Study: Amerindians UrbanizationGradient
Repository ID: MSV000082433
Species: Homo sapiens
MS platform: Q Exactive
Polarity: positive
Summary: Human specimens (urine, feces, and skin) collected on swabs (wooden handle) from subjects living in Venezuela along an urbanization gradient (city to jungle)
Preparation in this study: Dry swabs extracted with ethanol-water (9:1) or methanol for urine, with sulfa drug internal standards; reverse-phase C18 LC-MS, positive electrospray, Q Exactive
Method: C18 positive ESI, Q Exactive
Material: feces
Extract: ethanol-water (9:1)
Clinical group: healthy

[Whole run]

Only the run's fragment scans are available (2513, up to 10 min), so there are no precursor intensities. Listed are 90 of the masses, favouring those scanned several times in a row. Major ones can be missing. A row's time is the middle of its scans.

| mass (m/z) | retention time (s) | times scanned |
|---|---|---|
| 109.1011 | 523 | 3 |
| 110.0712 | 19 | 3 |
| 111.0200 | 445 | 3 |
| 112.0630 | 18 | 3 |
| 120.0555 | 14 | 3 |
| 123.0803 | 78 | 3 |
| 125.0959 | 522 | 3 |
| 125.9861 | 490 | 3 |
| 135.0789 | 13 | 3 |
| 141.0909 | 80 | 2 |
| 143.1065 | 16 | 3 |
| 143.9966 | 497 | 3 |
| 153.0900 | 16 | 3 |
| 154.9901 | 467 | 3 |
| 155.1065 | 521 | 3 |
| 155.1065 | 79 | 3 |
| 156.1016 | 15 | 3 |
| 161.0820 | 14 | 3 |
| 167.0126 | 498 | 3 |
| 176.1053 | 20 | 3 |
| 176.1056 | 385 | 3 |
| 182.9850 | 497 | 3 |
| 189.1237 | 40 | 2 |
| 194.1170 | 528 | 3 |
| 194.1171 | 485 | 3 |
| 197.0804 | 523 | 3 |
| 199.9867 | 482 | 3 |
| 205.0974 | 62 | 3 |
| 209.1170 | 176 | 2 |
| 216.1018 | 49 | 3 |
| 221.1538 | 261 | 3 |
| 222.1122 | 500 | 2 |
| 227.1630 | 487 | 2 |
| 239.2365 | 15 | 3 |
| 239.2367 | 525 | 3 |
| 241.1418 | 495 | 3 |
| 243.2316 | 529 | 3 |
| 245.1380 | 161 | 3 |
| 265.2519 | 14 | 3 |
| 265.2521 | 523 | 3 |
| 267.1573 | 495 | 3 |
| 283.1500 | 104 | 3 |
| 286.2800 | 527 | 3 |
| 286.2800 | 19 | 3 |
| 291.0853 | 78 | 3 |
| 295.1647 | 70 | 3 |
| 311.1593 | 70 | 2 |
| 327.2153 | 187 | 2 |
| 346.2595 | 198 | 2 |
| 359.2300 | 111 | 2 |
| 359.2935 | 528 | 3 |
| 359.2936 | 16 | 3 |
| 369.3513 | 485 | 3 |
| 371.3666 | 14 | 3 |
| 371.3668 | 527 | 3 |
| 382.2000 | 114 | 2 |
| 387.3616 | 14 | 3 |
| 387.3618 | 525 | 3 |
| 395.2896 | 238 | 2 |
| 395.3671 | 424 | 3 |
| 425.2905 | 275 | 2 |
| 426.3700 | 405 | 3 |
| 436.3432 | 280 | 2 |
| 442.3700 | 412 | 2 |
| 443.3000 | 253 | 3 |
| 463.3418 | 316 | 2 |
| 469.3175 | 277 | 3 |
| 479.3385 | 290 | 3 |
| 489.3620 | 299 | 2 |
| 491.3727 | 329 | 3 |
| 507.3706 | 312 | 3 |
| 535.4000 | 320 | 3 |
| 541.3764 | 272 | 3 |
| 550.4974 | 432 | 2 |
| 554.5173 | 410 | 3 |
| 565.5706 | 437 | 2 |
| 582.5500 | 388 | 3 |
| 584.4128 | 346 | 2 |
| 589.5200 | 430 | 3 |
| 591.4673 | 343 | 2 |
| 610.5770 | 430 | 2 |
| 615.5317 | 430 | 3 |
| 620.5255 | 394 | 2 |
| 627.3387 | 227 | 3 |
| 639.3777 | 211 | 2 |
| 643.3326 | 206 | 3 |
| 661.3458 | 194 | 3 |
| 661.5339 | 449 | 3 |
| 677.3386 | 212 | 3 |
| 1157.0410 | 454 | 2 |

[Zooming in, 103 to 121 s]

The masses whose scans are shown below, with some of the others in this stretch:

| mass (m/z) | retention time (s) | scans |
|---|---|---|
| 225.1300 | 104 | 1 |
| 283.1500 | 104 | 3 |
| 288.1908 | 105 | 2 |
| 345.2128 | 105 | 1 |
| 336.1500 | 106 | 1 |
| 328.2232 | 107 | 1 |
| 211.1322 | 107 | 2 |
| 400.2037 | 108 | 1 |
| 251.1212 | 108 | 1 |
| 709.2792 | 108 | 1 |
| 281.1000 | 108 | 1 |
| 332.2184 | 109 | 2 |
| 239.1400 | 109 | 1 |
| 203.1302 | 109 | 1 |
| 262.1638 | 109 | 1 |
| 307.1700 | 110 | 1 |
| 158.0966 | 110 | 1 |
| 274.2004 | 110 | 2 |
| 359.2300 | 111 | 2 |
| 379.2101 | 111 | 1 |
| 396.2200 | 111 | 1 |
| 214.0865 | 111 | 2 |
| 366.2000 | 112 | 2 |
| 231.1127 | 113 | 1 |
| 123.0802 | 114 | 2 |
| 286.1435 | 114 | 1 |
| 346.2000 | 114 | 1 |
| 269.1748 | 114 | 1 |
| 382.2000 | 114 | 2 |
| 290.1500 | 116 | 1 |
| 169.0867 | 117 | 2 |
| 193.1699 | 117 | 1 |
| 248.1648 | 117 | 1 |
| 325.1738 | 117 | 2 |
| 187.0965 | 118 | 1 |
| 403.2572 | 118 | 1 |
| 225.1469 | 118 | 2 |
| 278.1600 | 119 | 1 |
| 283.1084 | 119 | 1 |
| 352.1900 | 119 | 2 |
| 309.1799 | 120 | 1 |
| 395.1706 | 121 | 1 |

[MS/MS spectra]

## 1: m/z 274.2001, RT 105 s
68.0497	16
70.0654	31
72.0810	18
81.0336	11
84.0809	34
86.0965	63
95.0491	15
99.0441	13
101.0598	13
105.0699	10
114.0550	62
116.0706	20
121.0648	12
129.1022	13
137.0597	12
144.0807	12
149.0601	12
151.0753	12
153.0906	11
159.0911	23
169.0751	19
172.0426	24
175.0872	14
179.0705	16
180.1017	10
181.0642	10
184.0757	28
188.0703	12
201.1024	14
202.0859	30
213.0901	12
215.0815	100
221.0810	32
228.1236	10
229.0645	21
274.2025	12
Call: Best ion formula, uncertain: C14H28NO4+. A better scan would help confirm this.

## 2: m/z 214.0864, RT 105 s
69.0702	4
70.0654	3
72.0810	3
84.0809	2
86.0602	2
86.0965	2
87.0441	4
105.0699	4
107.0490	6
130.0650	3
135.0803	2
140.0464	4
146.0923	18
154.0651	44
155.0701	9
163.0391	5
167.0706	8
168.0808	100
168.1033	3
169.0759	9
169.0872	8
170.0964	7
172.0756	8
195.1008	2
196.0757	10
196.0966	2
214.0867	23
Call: Ion formula C13H12NO2+; adduct and structure open.
Peak assignments:
- 105.0699: C8H9+ loss of C5H3NO2
- 107.0490: C7H7O+ loss of C6H5NO
- 154.0651: C11H8N+ loss of C2H4O2
- 168.0808: C12H10N+ loss of CH2O2
- 170.0964: C12H12N+ loss of CO2
- 172.0756: C11H10NO+ loss of C2H2O
- 196.0757: C13H10NO+ loss of H2O
- 214.0867: C13H12NO2+ (precursor)

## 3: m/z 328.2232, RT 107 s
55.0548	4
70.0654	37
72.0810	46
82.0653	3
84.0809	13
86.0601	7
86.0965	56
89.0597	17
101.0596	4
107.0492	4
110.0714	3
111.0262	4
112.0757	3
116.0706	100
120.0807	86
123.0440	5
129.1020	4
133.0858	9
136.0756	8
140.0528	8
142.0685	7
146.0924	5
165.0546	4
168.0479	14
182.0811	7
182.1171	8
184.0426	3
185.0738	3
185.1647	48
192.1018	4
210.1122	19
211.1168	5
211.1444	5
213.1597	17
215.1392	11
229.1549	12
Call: Likely formula C16H29N3O4 ([M+H]+, ion C16H30N3O4+). Class: Carboxylic acids and derivatives.
Structure candidates for C16H29N3O4 [M+H]+, most likely first:
- Val-Ile-Pro, CCC(C)C(NC(=O)C(N)C(C)C)C(=O)N1CCCC1C(=O)O (0.15)
- Val-Leu-Pro, CC(C)CC(NC(=O)C(N)C(C)C)C(=O)N1CCCC1C(=O)O (0.14)
- Leu-Val-Pro, CC(C)CC(N)C(=O)NC(C(=O)N1CCCC1C(=O)O)C(C)C (0.08)
- Ile-Val-Pro, CCC(C)C(N)C(=O)NC(C(=O)N1CCCC1C(=O)O)C(C)C (0.05)
- none of these (0.58)
Peak assignments:
- 70.0654: C4H8N+
- 72.0810: C4H10N+
- 84.0809: C5H10N+
- 86.0601: C4H8NO+
- 86.0965: C5H12N+
- 101.0596: C5H9O2+
- 116.0706: C5H10NO2+
- 120.0807: C8H10N+
- 123.0440: C7H7O2+
- 129.1020: C6H13N2O+ loss of C10H17NO3
- 136.0756: C8H10NO+ loss of C8H20N2O3
- 146.0924: C5H12N3O2+ loss of C11H18O2
- 165.0546: C9H9O3+
- 182.0811: C9H12NO3+ loss of C7H18N2O
- 182.1171: C10H16NO2+ loss of C6H14N2O2
- 185.1647: C10H21N2O+ loss of C6H9NO3
- 210.1122: C11H16NO3+ loss of C5H14N2O
- 211.1444: C11H19N2O2+ loss of C5H11NO2
- 213.1597: C11H21N2O2+ loss of C5H9NO2
- 215.1392: C10H19N2O3+ loss of C6H11NO
- 229.1549: C11H21N2O3+ loss of C5H9NO

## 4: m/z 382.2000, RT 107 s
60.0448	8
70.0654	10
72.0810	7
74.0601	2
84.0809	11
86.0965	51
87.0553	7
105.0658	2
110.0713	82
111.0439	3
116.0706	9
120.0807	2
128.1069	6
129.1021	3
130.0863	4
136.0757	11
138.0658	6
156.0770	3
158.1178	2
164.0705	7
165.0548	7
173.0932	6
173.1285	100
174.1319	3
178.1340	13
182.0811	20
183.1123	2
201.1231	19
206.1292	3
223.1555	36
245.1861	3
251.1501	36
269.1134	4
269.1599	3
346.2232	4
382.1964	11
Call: Best ion formula, uncertain: C18H28N3O6+. A better scan would help confirm this.
Structure candidates for C18H27N3O6 [M+H]+, most likely first:
- Ser-Tyr-Ile, CCC(C)C(NC(=O)C(Cc1ccc(O)cc1)NC(=O)C(N)CO)C(=O)O (0.10)
- Ser-Tyr-Leu, CC(C)CC(NC(=O)C(Cc1ccc(O)cc1)NC(=O)C(N)CO)C(=O)O (0.07)
- none of these (0.83)
Peak assignments:
- 60.0448: C2H6NO+
- 70.0654: C4H8N+
- 72.0810: C4H10N+
- 84.0809: C5H10N+
- 86.0965: C5H12N+
- 87.0553: C3H7N2O+
- 110.0713: C5H8N3+
- 116.0706: C5H10NO2+
- 128.1069: C7H14NO+
- 136.0757: C8H10NO+
- 138.0658: C6H8N3O+
- 164.0705: C9H10NO2+
- 165.0548: C9H9O3+
- 173.0932: C7H13N2O3+
- 173.1285: C8H17N2O2+
- 178.1340: C10H16N3+
- 182.0811: C9H12NO3+
- 201.1231: C9H17N2O3+ loss of C9H11NO3
- 223.1555: C10H23O5+ loss of C8H5N3O
- 251.1501: C11H23O6+ loss of C7H5N3
- 269.1134: C12H17N2O5+ loss of C6H11NO
- 382.1964: C18H28N3O6+ (precursor)

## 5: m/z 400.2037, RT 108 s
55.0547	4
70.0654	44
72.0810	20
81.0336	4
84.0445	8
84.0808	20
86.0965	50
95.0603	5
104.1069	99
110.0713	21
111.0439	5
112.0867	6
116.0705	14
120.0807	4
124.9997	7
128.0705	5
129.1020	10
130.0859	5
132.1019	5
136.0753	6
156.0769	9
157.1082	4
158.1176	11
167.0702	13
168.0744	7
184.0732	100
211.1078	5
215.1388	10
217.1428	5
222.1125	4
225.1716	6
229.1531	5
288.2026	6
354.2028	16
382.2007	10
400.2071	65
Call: Low-mass fragments fit 116.0705 C5H10NO2+, 104.1069 C5H14NO+, 86.0965 C5H12N+, 84.0808 C5H10N+, 84.0445 C4H6NO+, 72.0810 C4H10N+, 70.0654 C4H8N+.

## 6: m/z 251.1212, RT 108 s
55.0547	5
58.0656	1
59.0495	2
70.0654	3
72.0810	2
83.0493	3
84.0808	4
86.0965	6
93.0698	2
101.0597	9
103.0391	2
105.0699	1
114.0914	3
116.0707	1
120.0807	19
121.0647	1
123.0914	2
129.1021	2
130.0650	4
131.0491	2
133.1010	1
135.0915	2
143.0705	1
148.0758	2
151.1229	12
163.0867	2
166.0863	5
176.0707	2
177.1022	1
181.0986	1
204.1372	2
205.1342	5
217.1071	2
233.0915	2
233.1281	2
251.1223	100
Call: Low-mass fragments fit 151.1229 C9H15N2+, 135.0915 C8H11N2+, 130.0650 C9H8N+, 123.0914 C7H11N2+, 120.0807 C8H10N+, 105.0699 C8H9+, 93.0698 C7H9+, 86.0965 C5H12N+, 84.0808 C5H10N+, 72.0810 C4H10N+, 70.0654 C4H8N+, 59.0495 C3H7O+, 58.0656 C3H8N+, 55.0547 C4H7+.

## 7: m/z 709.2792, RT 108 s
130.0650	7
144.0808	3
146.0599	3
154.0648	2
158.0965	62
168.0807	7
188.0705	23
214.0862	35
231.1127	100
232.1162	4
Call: Low-mass fragments fit 158.0965 C11H12N+, 130.0650 C9H8N+.

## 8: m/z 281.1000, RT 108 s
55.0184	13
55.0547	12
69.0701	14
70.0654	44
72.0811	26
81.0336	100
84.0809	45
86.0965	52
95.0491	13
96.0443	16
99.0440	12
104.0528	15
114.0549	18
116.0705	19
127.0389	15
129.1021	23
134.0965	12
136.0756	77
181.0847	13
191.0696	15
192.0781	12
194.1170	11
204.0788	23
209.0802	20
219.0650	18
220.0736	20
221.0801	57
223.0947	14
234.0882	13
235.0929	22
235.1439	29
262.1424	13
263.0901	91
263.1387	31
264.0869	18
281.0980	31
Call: Losses from the precursor: H2O to 263.0901, C2H4O2 to 221.0801. Low-mass fragments fit 134.0965 C9H12N+, 116.0705 C5H10NO2+, 114.0549 C5H8NO2+, 86.0965 C5H12N+, 84.0809 C5H10N+, 72.0811 C4H10N+, 70.0654 C4H8N+, 69.0701 C5H9+, 55.0547 C4H7+, 55.0184 C3H3O+. Tentative formulas, best first: C13H14N4NaO2+, score 0.08.

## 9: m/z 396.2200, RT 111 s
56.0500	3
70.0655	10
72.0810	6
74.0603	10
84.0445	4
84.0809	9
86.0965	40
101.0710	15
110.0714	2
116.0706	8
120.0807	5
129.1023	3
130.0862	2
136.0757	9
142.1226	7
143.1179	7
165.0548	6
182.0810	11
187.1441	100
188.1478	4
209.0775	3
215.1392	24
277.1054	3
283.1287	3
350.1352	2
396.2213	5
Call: Low-mass fragments fit 116.0706 C5H10NO2+, 101.0710 C4H9N2O+, 86.0965 C5H12N+, 84.0809 C5H10N+, 74.0603 C3H8NO+, 72.0810 C4H10N+, 70.0655 C4H8N+.

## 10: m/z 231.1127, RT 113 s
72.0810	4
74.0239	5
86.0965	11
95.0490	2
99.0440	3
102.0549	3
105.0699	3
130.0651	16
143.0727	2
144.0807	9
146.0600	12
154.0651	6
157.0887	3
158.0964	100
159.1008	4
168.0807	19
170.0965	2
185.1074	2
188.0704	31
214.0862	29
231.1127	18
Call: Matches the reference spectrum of Tetrahydroharman-3-carboxylic acid. Formula C13H14N2O2, ion [M+H]+, structure CC1NC(C(=O)O)Cc2c1[nH]c1ccccc21. (Alkaloids and derivatives > Harmala alkaloids).
Peak assignments:
- 74.0239: C2H4NO2+ loss of C11H11N
- 102.0549: C4H8NO2+ loss of C9H7N
- 130.0651: C9H8N+ indolylmethyl (quinolinium)
- 144.0807: C10H10N+ loss of C3H5NO2
- 146.0600: C9H8NO+ loss of C4H7NO
- 154.0651: C11H8N+ loss of C2H7NO2
- 158.0964: C11H12N+ loss of C2H3NO2
- 168.0807: C12H10N+ loss of CH5NO2
- 170.0965: C12H12N+ loss of CH3NO2
- 185.1074: C12H13N2+ loss of CH2O2
- 188.0704: C11H10NO2+ loss of C2H5N
- 214.0862: C13H12NO2+ loss of NH3
- 231.1127: C13H15N2O2+ (precursor)

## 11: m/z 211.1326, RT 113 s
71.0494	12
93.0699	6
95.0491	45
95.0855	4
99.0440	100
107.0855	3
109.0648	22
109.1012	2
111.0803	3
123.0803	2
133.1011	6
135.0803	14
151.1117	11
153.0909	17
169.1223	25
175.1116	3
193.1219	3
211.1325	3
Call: Ion formula C12H19O3+; adduct and structure open.
Peak assignments:
- 71.0494: C4H7O+ loss of C8H12O2
- 93.0699: C7H9+ loss of C5H10O3
- 95.0491: C6H7O+ loss of C6H12O2
- 99.0440: C5H7O2+ loss of C7H12O
- 109.0648: C7H9O+ loss of C5H10O2
- 135.0803: C9H11O+ loss of C3H8O2
- 151.1117: C10H15O+ loss of C2H4O2
- 153.0909: C9H13O2+ loss of C3H6O
- 169.1223: C10H17O2+ loss of C2H2O
- 211.1325: C12H19O3+ (precursor)

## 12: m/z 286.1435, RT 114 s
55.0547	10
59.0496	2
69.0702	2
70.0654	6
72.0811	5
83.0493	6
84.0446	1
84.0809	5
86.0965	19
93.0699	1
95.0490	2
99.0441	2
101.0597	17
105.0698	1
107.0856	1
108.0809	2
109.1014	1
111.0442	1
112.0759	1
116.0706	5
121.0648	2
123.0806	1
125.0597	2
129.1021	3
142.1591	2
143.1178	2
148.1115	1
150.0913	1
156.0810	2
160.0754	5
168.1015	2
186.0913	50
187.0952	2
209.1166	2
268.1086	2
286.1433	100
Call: Ion formula C17H20NO3+; adduct and structure open.
Peak assignments:
- 55.0547: C4H7+
- 70.0654: C4H8N+
- 72.0811: C4H10N+
- 83.0493: C5H7O+
- 84.0809: C5H10N+
- 86.0965: C5H12N+
- 101.0597: C5H9O2+ loss of C12H11NO
- 116.0706: C5H10NO2+ loss of C12H10O
- 160.0754: C10H10NO+ loss of C7H10O2
- 168.1015: C9H14NO2+ loss of C8H6O
- 186.0913: C12H12NO+ loss of C5H8O2
- 286.1433: C17H20NO3+ (precursor)

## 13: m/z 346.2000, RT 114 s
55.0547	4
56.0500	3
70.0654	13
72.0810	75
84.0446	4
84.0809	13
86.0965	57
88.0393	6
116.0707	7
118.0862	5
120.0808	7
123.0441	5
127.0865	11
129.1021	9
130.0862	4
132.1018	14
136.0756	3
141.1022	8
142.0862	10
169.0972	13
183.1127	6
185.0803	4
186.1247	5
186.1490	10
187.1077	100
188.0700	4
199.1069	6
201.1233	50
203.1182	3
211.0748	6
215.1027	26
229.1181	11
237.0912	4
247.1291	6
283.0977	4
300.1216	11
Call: Likely formula C15H27N3O6 ([M+H]+, ion C15H28N3O6+). Class: Polypeptides.
Structure candidates for C15H27N3O6 [M+H]+, most likely first:
- Val-Asp-Ile, CCC(C)C(NC(=O)C(CC(=O)O)NC(=O)C(N)C(C)C)C(=O)O (0.09)
- Val-Asp-Leu, CC(C)CC(NC(=O)C(CC(=O)O)NC(=O)C(N)C(C)C)C(=O)O (0.07)
- none of these (0.84)
Peak assignments:
- 55.0547: C4H7+
- 70.0654: C4H8N+
- 72.0810: C4H10N+
- 84.0809: C5H10N+
- 86.0965: C5H12N+
- 88.0393: C3H6NO2+
- 116.0707: C5H10NO2+
- 118.0862: C5H12NO2+
- 120.0808: C8H10N+
- 123.0441: C7H7O2+
- 127.0865: C6H11N2O+
- 129.1021: C6H13N2O+
- 132.1018: C6H14NO2+
- 141.1022: C7H13N2O+
- 142.0862: C7H12NO2+
- 169.0972: C8H13N2O2+ loss of C7H15NO4
- 183.1127: C9H15N2O2+ loss of C6H13NO4
- 186.1247: C8H16N3O2+ loss of C7H12O4
- 186.1490: C10H20NO2+ loss of C5H8N2O4
- 187.1077: C8H15N2O3+ loss of C7H13NO3
- 199.1069: C9H15N2O3+ loss of C6H13NO3
- 201.1233: C9H17N2O3+ loss of C6H11NO3
- 215.1027: C9H15N2O4+ loss of C6H13NO2
- 229.1181: C10H17N2O4+ loss of C5H11NO2
- 247.1291: C10H19N2O5+ loss of C5H9NO

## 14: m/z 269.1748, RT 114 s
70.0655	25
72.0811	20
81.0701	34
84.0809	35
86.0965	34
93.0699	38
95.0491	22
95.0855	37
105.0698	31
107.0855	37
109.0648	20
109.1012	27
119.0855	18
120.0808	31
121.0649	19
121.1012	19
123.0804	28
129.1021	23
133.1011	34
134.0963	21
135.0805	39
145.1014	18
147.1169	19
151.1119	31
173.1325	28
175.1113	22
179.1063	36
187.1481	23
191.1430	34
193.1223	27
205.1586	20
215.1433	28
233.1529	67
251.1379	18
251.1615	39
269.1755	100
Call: Losses from the precursor: 2 H2O to 233.1529, 3 H2O to 215.1433, CH2O2 + H2O to 205.1586. Low-mass fragments fit 147.1169 C11H15+, 134.0963 C9H12N+, 120.0808 C8H10N+, 119.0855 C9H11+, 109.1012 C8H13+, 107.0855 C8H11+, 105.0698 C8H9+, 95.0855 C7H11+, 93.0699 C7H9+, 86.0965 C5H12N+, 84.0809 C5H10N+, 81.0701 C6H9+, 72.0811 C4H10N+, 70.0655 C4H8N+.

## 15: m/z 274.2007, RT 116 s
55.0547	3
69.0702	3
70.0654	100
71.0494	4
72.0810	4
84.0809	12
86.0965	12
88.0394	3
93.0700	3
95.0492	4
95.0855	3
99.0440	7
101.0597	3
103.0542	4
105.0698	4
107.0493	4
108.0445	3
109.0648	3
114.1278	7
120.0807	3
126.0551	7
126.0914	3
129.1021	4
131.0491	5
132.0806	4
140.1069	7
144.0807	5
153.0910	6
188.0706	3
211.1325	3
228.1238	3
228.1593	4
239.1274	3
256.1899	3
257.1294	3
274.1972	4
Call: Likely formula C14H27NO4 ([M+H]+, ion C14H28NO4+).
Peak assignments:
- 70.0654: C4H8N+
- 71.0494: C4H7O+
- 72.0810: C4H10N+
- 84.0809: C5H10N+ loss of C9H18O4
- 86.0965: C5H12N+ loss of C9H16O4
- 99.0440: C5H7O2+ loss of C9H21NO2
- 103.0542: C8H7+
- 114.1278: C7H16N+ loss of C7H12O4
- 126.0551: C6H8NO2+
- 131.0491: C9H7O+
- 140.1069: C8H14NO+ loss of C6H14O3
- 144.0807: C10H10N+
- 228.1593: C12H22NO3+ loss of C2H6O

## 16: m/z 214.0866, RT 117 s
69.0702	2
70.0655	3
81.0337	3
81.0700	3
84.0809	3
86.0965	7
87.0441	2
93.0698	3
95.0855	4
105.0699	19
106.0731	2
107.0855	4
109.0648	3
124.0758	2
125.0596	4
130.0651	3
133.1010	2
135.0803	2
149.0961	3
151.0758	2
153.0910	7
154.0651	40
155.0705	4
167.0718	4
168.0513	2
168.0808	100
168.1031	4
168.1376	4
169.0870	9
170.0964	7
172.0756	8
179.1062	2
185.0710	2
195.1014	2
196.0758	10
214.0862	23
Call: Comes out with scan 10, and the two masses fit one molecule, C13H14N2O2, as [M+H]+ there and [M+H-NH3]+ here. The ion is then C13H12NO2+.
Peak assignments:
- 105.0699: C8H9+ loss of C5H3NO2
- 125.0596: C7H9O2+ loss of C6H3N
- 154.0651: C11H8N+ loss of C2H4O2
- 168.0808: C12H10N+ loss of CH2O2
- 170.0964: C12H12N+ loss of CO2
- 172.0756: C11H10NO+ loss of C2H2O
- 196.0758: C13H10NO+ loss of H2O
- 214.0862: C13H12NO2+ (precursor)

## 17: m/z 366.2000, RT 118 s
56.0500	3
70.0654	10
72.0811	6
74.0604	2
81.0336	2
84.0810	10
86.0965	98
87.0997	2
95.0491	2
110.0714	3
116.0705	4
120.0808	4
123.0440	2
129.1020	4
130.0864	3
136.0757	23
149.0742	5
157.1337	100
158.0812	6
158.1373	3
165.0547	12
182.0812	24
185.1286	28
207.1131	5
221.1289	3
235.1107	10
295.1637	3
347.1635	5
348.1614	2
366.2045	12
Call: Likely formula C18H27N3O5 ([M+H]+, ion C18H28N3O5+). Class: Polypeptides.
Structure candidates for C18H27N3O5 [M+H]+, most likely first:
- Ile-Ala-Tyr, CCC(C)C(N)C(=O)NC(C)C(=O)NC(Cc1ccc(O)cc1)C(=O)O (0.17)
- Ala-Ile-Tyr, CCC(C)C(NC(=O)C(C)N)C(=O)NC(Cc1ccc(O)cc1)C(=O)O (0.10)
- Leu-Ala-Tyr, CC(C)CC(N)C(=O)NC(C)C(=O)NC(Cc1ccc(O)cc1)C(=O)O (0.06)
- none of these (0.67)
Peak assignments:
- 70.0654: C4H8N+
- 72.0811: C4H10N+
- 84.0810: C5H10N+
- 86.0965: C5H12N+
- 129.1020: C6H13N2O+
- 136.0757: C8H10NO+
- 157.1337: C8H17N2O+
- 158.0812: C7H12NO3+
- 165.0547: C9H9O3+
- 182.0812: C9H12NO3+ loss of C9H16N2O2
- 185.1286: C9H17N2O2+ loss of C9H11NO3
- 207.1131: C11H15N2O2+ loss of C7H13NO3
- 235.1107: C17H15O+
- 366.2045: C18H28N3O5+ (precursor)

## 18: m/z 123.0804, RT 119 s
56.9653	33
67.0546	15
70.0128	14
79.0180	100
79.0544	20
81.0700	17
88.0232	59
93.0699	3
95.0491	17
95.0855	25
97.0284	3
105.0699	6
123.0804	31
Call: Likely formula C8H10O ([M+H]+, ion C8H11O+).
Peak assignments:
- 67.0546: C5H7+ loss of C3H4O
- 79.0180: C5H3O+ loss of C3H8
- 79.0544: C6H7+ loss of C2H4O
- 81.0700: C6H9+ loss of C2H2O
- 95.0491: C6H7O+ loss of C2H4
- 95.0855: C7H11+ loss of CO
- 105.0699: C8H9+ loss of H2O
- 123.0804: C8H11O+ (precursor)

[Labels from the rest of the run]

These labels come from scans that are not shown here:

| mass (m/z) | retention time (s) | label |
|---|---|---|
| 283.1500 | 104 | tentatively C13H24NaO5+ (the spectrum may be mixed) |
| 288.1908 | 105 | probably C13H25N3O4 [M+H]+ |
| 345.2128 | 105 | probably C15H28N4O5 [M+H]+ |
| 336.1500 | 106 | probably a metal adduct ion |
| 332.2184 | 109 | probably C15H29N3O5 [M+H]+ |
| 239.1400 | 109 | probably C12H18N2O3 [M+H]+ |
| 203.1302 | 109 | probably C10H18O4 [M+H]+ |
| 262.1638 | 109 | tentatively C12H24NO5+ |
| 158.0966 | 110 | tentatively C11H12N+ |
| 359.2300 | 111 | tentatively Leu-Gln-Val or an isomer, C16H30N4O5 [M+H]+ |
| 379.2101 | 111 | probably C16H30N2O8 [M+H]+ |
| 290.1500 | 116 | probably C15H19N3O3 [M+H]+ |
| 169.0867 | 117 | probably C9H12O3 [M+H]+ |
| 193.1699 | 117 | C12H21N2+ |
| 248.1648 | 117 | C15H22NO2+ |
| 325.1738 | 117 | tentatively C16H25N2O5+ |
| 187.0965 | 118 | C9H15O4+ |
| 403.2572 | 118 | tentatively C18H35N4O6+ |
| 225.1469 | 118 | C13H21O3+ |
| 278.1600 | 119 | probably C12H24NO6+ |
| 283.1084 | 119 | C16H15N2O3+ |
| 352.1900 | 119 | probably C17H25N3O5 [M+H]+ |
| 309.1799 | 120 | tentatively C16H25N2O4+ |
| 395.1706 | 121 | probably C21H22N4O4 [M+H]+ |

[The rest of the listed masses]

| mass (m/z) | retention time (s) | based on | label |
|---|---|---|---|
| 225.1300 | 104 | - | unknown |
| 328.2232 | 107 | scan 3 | probably C16H29N3O4 [M+H]+ |
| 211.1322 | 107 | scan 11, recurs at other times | C12H19O3+ (perhaps background, or a peak's tail) |
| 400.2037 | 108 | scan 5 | unknown |
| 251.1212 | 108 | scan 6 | unknown |
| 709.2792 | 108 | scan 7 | unknown |
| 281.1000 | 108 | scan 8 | unknown |
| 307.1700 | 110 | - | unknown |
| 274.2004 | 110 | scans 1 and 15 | probably C14H27NO4 [M+H]+ |
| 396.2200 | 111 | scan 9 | unknown |
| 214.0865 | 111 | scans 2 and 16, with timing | probably [M+H-NH3]+ of the molecule that gives 231.1127 (putatively Tetrahydroharman-3-carboxylic acid) |
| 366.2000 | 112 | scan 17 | probably C18H27N3O5 [M+H]+ |
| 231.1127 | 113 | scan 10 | putatively Tetrahydroharman-3-carboxylic acid, C13H14N2O2 [M+H]+ |
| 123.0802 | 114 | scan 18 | probably C8H10O [M+H]+ |
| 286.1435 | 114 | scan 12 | C17H20NO3+ |
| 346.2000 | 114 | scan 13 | probably C15H27N3O6 [M+H]+ |
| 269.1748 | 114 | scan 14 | unknown |
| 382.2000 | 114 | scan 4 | tentatively C18H28N3O6+ |

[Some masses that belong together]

- At 113 s, 2 masses probably come from one molecule, putatively Tetrahydroharman-3-carboxylic acid (C13H14N2O2): 231.1127 [M+H]+ and 214.0865 [M+H-NH3]+.